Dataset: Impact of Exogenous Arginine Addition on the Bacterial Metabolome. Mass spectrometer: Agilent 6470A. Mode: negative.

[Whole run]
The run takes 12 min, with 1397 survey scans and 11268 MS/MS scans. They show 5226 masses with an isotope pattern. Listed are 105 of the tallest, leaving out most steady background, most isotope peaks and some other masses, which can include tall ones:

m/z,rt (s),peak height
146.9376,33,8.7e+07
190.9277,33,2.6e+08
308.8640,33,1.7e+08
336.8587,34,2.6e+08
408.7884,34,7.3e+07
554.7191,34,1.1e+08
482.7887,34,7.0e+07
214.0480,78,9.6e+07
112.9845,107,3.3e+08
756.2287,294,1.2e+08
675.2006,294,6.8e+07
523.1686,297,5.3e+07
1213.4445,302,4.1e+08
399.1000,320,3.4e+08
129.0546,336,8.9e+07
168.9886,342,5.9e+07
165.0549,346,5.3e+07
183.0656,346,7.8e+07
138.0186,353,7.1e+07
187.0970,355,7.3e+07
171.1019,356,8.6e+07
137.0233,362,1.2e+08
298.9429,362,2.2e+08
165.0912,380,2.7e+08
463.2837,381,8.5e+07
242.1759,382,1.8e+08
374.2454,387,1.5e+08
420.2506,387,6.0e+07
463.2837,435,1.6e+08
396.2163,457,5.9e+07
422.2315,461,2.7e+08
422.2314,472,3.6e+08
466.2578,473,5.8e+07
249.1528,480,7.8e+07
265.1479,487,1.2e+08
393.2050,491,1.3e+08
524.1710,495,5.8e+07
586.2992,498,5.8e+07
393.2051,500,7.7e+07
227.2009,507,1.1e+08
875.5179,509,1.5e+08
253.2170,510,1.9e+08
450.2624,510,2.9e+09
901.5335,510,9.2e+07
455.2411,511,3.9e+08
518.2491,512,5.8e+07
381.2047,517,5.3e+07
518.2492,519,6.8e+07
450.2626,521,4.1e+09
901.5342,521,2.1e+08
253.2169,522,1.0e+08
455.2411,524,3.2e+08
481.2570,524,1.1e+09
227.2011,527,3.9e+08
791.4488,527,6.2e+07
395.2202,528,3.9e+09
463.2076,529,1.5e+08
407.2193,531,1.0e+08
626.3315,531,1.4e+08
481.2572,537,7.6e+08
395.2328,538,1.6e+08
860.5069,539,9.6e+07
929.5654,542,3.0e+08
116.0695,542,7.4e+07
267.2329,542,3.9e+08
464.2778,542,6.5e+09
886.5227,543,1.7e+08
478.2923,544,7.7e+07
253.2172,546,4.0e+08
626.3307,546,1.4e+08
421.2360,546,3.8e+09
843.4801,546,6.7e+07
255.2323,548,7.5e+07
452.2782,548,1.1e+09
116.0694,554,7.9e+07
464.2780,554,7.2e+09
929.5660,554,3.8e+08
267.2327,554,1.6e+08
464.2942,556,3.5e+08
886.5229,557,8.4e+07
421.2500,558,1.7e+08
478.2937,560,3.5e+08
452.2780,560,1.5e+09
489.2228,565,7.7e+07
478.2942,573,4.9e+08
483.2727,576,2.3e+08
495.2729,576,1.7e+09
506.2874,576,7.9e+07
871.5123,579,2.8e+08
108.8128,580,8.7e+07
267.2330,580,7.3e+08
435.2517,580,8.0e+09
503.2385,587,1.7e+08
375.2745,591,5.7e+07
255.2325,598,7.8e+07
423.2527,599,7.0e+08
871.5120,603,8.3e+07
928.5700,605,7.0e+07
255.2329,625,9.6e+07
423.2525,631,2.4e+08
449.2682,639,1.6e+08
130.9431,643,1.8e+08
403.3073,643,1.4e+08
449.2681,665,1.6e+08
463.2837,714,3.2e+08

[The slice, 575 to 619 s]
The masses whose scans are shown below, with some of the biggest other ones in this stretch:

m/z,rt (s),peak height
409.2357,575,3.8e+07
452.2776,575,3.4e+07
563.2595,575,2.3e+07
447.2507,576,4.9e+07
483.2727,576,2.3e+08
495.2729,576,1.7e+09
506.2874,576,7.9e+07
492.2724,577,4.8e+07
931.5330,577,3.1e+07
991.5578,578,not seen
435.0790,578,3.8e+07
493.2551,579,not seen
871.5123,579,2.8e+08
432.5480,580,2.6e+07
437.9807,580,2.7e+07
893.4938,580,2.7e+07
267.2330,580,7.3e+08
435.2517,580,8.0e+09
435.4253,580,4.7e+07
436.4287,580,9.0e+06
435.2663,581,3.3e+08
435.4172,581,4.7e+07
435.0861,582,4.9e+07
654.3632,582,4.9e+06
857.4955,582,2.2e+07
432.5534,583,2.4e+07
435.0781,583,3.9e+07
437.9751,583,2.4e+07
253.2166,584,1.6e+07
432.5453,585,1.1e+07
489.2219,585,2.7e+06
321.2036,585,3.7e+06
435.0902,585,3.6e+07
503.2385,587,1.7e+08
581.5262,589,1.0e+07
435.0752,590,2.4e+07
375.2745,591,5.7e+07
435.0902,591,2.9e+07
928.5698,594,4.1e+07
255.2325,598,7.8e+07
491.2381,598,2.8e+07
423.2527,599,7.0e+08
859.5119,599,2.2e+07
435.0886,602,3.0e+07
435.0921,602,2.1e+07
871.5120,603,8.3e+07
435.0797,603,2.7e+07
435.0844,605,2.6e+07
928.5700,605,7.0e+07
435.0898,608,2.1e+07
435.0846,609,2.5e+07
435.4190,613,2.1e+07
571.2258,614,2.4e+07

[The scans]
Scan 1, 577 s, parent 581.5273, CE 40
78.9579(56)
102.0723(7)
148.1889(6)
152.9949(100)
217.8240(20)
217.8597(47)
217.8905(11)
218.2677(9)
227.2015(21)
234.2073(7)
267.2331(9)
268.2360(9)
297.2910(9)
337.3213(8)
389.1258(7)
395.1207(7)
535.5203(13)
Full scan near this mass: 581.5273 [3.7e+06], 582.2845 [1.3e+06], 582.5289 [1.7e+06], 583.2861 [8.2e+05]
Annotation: Ion formula probably C35H69N2O4-. A better scan would help confirm this. Some main peaks are unassigned, so the spectrum may be mixed.

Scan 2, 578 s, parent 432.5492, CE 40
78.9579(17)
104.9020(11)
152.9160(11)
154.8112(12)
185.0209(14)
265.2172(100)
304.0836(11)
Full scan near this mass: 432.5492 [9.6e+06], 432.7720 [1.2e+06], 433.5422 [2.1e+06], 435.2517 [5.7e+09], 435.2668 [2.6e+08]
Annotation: Reads as inorganic or metal-containing ion. A better scan would help confirm this. (p = 0.78)

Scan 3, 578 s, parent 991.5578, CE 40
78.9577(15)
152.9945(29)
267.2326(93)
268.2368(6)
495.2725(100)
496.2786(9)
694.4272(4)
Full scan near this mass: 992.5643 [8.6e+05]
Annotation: Likely the lipid LPG 17:1 (C23H45O9P, [2M-H]-). Another ion of the same compound would help confirm this. (p = 0.81).
Annotated peaks: 267.2326 = C17H31O2-; 152.9945 = C3H6O5P-; 78.9577 = O3P-

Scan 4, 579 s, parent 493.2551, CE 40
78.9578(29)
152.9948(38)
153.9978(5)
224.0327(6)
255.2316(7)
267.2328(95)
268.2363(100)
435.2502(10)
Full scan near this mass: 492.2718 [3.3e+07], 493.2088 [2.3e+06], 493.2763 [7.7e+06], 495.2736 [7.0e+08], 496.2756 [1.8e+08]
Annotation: Ion formula probably C23H42O9P-. (p = 0.76). Likely class: Glycerophospholipids.
Annotated peaks: 435.2502 = C21H40O7P- (C2H2O2 lost); 267.2328 = C17H31O2-; 255.2316 = C16H31O2-; 152.9948 = C3H6O5P-; 78.9578 = O3P-

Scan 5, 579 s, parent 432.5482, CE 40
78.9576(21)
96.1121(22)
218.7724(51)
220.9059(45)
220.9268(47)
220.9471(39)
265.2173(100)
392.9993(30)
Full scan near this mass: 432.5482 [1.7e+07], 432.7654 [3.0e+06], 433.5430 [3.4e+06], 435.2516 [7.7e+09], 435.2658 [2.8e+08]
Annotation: Reads as inorganic or metal-containing ion. (p = 0.65)

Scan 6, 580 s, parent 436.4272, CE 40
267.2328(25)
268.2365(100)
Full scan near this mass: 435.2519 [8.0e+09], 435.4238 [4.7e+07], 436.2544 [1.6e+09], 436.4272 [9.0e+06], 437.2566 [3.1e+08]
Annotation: Candidate ion formulas, none certain: C27H54N3O-, score 0.19. The spectrum may be mixed.

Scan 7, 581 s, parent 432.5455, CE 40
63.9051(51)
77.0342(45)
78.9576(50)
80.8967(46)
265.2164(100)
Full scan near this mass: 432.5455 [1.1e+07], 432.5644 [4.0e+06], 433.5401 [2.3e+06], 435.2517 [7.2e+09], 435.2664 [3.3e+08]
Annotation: Reads as inorganic or metal-containing ion. A better scan would help confirm this. (p = 0.77)

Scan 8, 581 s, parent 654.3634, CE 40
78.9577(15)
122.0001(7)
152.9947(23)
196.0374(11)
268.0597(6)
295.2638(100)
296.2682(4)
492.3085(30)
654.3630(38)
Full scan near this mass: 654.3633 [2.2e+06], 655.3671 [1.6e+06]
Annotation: Mass differences fit C6H10O5 to 492.3085. Candidate ion formulas, none certain: C30H57NO12P-, score 0.40.

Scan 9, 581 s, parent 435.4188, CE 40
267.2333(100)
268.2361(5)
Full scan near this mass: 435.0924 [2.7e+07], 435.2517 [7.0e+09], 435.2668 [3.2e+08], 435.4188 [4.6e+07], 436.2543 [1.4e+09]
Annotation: Candidate ion formulas, none certain: C29H55O2-, score 0.74. Top candidate: [M-H]- of C29H56O2. The spectrum may be mixed.

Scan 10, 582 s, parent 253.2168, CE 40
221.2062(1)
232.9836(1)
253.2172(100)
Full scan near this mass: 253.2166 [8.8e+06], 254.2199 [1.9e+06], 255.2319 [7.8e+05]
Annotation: Ion formula probably C16H29O2-. A better scan would help confirm this.

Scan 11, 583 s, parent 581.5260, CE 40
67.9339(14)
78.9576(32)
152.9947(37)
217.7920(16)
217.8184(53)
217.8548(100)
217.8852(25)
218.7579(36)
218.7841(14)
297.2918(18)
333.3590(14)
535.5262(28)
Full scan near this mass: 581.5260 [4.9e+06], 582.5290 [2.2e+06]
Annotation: Reads as inorganic or metal-containing ion. (p = 0.80)

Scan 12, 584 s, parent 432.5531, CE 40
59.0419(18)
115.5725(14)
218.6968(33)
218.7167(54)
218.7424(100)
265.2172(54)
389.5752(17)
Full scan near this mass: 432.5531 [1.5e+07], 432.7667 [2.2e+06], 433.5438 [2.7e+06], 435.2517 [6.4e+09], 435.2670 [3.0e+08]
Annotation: Reads as inorganic or metal-containing ion. A better scan would help confirm this. (p = 0.68)

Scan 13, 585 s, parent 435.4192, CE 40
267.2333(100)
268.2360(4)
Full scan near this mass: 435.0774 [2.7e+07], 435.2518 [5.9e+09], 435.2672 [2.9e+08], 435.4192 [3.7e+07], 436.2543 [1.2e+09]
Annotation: Candidate ion formulas, none certain: C29H55O2-, score 0.78. Top candidate: [M-H]- of C29H56O2. The spectrum may be mixed.

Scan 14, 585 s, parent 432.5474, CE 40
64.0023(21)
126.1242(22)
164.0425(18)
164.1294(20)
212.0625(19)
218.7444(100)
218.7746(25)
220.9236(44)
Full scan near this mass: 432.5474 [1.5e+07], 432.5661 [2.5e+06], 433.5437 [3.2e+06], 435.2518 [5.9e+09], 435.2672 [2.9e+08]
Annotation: Reads as inorganic or metal-containing ion. A better scan would help confirm this. (p = 0.68)

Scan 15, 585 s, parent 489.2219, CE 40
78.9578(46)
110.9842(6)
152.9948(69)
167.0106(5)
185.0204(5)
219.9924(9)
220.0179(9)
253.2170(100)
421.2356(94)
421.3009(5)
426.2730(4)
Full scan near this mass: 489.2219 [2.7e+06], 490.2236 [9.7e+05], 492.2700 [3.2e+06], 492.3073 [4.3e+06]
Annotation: Ion C21H39NaO9P-, likely [M-H+HCOONa]- of C20H39O7P; structure open. (p = 0.81). Likely class: Glycerophospholipids. Another ion of the same compound would help confirm this.
Annotated peaks: 421.2356 = C20H38O7P- (CHNaO2 lost); 253.2170 = C16H29O2-; 78.9578 = O3P-

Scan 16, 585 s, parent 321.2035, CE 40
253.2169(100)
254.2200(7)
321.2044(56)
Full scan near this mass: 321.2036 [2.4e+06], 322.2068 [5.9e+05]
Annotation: Ion formula probably C19H29O4-. (p = 0.73)

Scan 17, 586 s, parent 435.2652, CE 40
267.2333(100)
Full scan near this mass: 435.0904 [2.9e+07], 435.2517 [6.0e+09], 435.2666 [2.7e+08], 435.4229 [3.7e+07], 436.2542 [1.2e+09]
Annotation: Candidate ion formulas, none certain: C25H40O4P-, score 0.12. The spectrum may be mixed.

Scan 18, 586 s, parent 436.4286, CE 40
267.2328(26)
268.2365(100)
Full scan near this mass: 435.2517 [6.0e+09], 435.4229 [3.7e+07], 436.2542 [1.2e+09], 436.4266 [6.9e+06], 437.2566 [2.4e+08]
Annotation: Candidate ion formulas, none certain: C27H54N3O-, score 0.16. The spectrum may be mixed.

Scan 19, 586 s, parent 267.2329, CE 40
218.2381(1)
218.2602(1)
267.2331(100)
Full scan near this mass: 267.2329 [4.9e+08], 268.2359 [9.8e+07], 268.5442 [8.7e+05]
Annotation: The ion is C17H31O2-. Possibly formed in the source.

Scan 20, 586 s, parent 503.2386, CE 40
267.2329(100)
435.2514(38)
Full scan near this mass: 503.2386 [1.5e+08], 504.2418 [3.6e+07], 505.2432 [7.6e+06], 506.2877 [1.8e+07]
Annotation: Likely the lipid LPA 18:1 (C21H41O7P, [M-H+HCOONa]-). Another ion of the same compound would help confirm this. (p = 0.87).
Annotated peaks: 435.2514 = C21H40O7P- (CHNaO2 lost); 267.2329 = C17H31O2-

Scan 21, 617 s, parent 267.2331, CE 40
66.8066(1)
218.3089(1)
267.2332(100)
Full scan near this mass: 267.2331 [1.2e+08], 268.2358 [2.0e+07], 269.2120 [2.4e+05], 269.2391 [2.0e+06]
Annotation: Ion formula probably C17H31O2-. Another ion of the same compound would help confirm this.

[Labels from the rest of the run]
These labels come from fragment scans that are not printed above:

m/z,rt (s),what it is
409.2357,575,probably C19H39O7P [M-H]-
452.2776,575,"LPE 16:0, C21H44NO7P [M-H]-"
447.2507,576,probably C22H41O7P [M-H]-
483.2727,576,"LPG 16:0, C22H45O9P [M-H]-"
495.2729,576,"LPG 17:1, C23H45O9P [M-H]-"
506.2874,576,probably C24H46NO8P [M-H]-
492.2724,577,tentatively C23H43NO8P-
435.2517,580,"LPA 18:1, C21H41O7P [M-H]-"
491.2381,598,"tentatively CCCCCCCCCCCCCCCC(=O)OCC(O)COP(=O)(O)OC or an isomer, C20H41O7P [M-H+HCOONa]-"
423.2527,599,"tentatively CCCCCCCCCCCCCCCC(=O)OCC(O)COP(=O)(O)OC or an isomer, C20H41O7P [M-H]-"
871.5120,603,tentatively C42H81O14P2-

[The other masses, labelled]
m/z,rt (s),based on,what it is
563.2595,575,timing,probably [M-H+HCOONa]- of the molecule that gives 495.2729 (LPG 17:1)
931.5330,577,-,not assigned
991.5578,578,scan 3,"likely LPG 17:1, C23H45O9P [2M-H]- (not in the survey scan, so doubtful)"
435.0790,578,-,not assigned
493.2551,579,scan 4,"tentatively C23H42O9P- (not in the survey scan, so doubtful)"
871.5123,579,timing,probably [2M-H]- of the molecule that gives 435.2517 (LPA 18:1)
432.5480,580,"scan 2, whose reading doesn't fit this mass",not assigned
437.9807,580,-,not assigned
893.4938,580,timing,probably [2M+Na-2H]- of the molecule that gives 435.2517 (LPA 18:1)
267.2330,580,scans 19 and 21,probably C17H31O2-
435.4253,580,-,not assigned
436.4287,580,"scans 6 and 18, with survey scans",probably an isotope peak of 435.4253
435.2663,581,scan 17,not assigned
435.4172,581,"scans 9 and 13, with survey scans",probably an isotope peak of 435.0861
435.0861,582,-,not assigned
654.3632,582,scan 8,not assigned
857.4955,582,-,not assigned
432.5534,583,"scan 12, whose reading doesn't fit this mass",not assigned
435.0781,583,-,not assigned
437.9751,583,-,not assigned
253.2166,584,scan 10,tentatively C16H29O2-
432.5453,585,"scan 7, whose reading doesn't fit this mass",not assigned
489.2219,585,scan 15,probably C20H39O7P [M-H+HCOONa]-
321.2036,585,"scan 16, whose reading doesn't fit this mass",not assigned
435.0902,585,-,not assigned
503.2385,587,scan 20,"likely LPA 18:1, C21H41O7P [M-H+HCOONa]-"
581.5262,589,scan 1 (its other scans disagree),tentatively C35H69N2O4- (the spectrum may be mixed)
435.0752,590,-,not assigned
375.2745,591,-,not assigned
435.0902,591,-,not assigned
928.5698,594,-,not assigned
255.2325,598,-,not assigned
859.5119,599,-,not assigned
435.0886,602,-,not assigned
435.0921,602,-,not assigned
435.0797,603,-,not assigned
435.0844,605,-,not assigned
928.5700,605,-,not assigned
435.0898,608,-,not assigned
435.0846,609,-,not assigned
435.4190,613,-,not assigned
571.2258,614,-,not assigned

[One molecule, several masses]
- At 576 s, 2 masses probably come from one molecule, LPG 17:1 (C23H45O9P): 495.2729 [M-H]- and 563.2595 [M-H+HCOONa]-.
- At 580 s, 3 masses probably come from one molecule, LPA 18:1 (C21H41O7P): 435.2517 [M-H]-, 871.5123 [2M-H]- and 893.4938 [2M+Na-2H]-.